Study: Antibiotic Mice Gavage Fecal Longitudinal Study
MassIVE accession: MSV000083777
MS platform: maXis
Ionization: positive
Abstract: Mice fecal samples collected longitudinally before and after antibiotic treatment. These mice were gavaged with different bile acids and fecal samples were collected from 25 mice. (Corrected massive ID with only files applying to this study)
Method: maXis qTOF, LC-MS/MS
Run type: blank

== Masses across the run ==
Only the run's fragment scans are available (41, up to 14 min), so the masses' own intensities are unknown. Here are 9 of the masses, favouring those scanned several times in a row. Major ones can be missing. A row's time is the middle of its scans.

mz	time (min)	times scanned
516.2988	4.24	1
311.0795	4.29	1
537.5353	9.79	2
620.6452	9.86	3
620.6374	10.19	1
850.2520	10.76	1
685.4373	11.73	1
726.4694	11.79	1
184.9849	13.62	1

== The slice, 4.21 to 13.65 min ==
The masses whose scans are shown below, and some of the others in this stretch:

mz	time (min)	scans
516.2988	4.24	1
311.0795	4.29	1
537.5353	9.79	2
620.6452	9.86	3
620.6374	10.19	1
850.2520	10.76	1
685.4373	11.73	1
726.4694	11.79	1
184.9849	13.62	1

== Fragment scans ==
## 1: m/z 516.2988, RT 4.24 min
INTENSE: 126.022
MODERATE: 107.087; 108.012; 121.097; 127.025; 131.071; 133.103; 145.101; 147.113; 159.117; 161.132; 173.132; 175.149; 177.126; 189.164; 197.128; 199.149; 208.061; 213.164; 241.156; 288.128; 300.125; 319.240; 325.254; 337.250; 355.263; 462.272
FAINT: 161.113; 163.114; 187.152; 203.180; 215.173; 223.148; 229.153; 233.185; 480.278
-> [M+H]+ of C26H45NO7S; a weak lead is Taurocholic acid, CC(CCC(=O)NCCS(=O)(=O)O)C1CCC2C3C(O)CC4CC(O)CCC4(C)C3CC(O)C12C or something close to it.
Annotated peaks:
  108.012: C2H6NO2S+
  126.022: C2H8NO3S+
  131.071: C6H11O3+
  145.101: C11H13+
  159.117: C12H15+
  161.132: C12H17+
  163.114: C8H19OS+
  173.132: C13H17+
  175.149: C13H19+
  177.126: C12H17O+
  187.152: C11H23S+
  189.164: C14H21+
  199.149: C15H19+
  203.180: C15H23+
  208.061: C10H10NO4+
  213.164: C16H21+
  223.148: C17H19+
  300.125: C14H22NO4S+
  319.240: C24H31+
  337.250: C24H33O+
  355.263: C24H35O2+
  480.278: C26H42NO5S+ (loss of 2 H2O)

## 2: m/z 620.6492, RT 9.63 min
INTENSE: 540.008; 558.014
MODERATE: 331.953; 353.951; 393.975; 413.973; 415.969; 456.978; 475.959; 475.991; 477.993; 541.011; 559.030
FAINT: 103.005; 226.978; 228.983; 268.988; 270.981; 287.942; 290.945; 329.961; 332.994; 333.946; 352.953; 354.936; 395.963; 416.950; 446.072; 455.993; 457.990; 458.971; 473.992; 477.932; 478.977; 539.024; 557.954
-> Reads as inorganic or metal-containing ion. A better scan would help confirm this.

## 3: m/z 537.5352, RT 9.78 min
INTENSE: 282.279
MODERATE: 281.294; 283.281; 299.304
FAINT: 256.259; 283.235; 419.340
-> [M+H]+ of C34H68N2O2; a weak lead is N-[2-(hexadecanoylamino)ethyl]hexadecanamide, CCCCCCCCCCCCCCCC(=O)NCCNC(=O)CCCCCCCCCCCCCCC or something close to it.
Annotated peaks:
  281.294: C18H37N2+
  282.279: C18H36NO+
  299.304: C18H39N2O+

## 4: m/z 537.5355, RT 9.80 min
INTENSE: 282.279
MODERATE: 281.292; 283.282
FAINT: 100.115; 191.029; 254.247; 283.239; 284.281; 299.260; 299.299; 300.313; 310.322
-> [M+H]+ of C34H68N2O2; a weak lead is N-[2-(hexadecanoylamino)ethyl]hexadecanamide, CCCCCCCCCCCCCCCC(=O)NCCNC(=O)CCCCCCCCCCCCCCC or something close to it.
Annotated peaks:
  282.279: C18H36NO+
  283.239: C16H31N2O2+

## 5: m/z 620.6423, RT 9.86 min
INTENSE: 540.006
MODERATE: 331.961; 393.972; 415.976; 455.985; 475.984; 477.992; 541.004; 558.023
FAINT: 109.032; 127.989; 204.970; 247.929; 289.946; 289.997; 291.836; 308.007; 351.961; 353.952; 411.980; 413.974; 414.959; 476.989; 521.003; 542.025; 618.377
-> Reads as inorganic or metal-containing ion.

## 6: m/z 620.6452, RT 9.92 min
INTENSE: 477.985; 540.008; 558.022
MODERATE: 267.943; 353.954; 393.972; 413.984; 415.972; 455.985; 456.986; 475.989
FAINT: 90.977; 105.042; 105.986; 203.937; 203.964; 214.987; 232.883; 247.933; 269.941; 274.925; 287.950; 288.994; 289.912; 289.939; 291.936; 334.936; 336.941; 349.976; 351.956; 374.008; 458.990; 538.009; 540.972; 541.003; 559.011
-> Reads as inorganic or metal-containing ion.

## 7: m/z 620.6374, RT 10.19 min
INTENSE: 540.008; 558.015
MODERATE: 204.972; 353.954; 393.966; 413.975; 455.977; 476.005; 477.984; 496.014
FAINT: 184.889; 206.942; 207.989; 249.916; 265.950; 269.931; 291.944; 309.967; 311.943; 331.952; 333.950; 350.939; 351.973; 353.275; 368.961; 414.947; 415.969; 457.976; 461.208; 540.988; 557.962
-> Reads as inorganic or metal-containing ion.

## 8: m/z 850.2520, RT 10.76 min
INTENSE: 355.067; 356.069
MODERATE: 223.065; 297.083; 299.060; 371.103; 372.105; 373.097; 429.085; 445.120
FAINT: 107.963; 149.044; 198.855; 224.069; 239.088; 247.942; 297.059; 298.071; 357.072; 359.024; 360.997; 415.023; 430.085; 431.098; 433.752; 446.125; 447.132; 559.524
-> Reads as siloxane background ion.

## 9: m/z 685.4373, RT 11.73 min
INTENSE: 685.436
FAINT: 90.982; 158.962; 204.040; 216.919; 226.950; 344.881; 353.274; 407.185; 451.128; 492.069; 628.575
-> Ion formula C42H63NaO4P+; adduct and structure open. This ion alone may not settle the call.

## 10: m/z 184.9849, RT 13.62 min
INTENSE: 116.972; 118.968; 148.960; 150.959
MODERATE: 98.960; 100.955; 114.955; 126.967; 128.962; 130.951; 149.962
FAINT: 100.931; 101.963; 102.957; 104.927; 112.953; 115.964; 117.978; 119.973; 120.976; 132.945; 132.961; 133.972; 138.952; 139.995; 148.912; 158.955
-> Reads as inorganic or metal-containing ion.

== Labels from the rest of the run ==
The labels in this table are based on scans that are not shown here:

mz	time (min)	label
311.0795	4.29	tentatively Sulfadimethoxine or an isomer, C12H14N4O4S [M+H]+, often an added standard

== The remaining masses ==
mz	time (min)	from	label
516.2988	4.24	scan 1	tentatively Taurocholic acid or an isomer, C26H45NO7S [M+H]+
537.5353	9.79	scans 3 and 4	tentatively N-[2-(hexadecanoylamino)ethyl]hexadecanamide or an isomer, C34H68N2O2 [M+H]+, usually a lab contaminant
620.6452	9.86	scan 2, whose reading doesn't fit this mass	no label
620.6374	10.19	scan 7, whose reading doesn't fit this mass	no label
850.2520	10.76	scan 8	probably a siloxane background ion
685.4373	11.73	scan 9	probably C42H63NaO4P+
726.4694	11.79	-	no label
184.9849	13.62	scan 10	probably an inorganic or metal-containing ion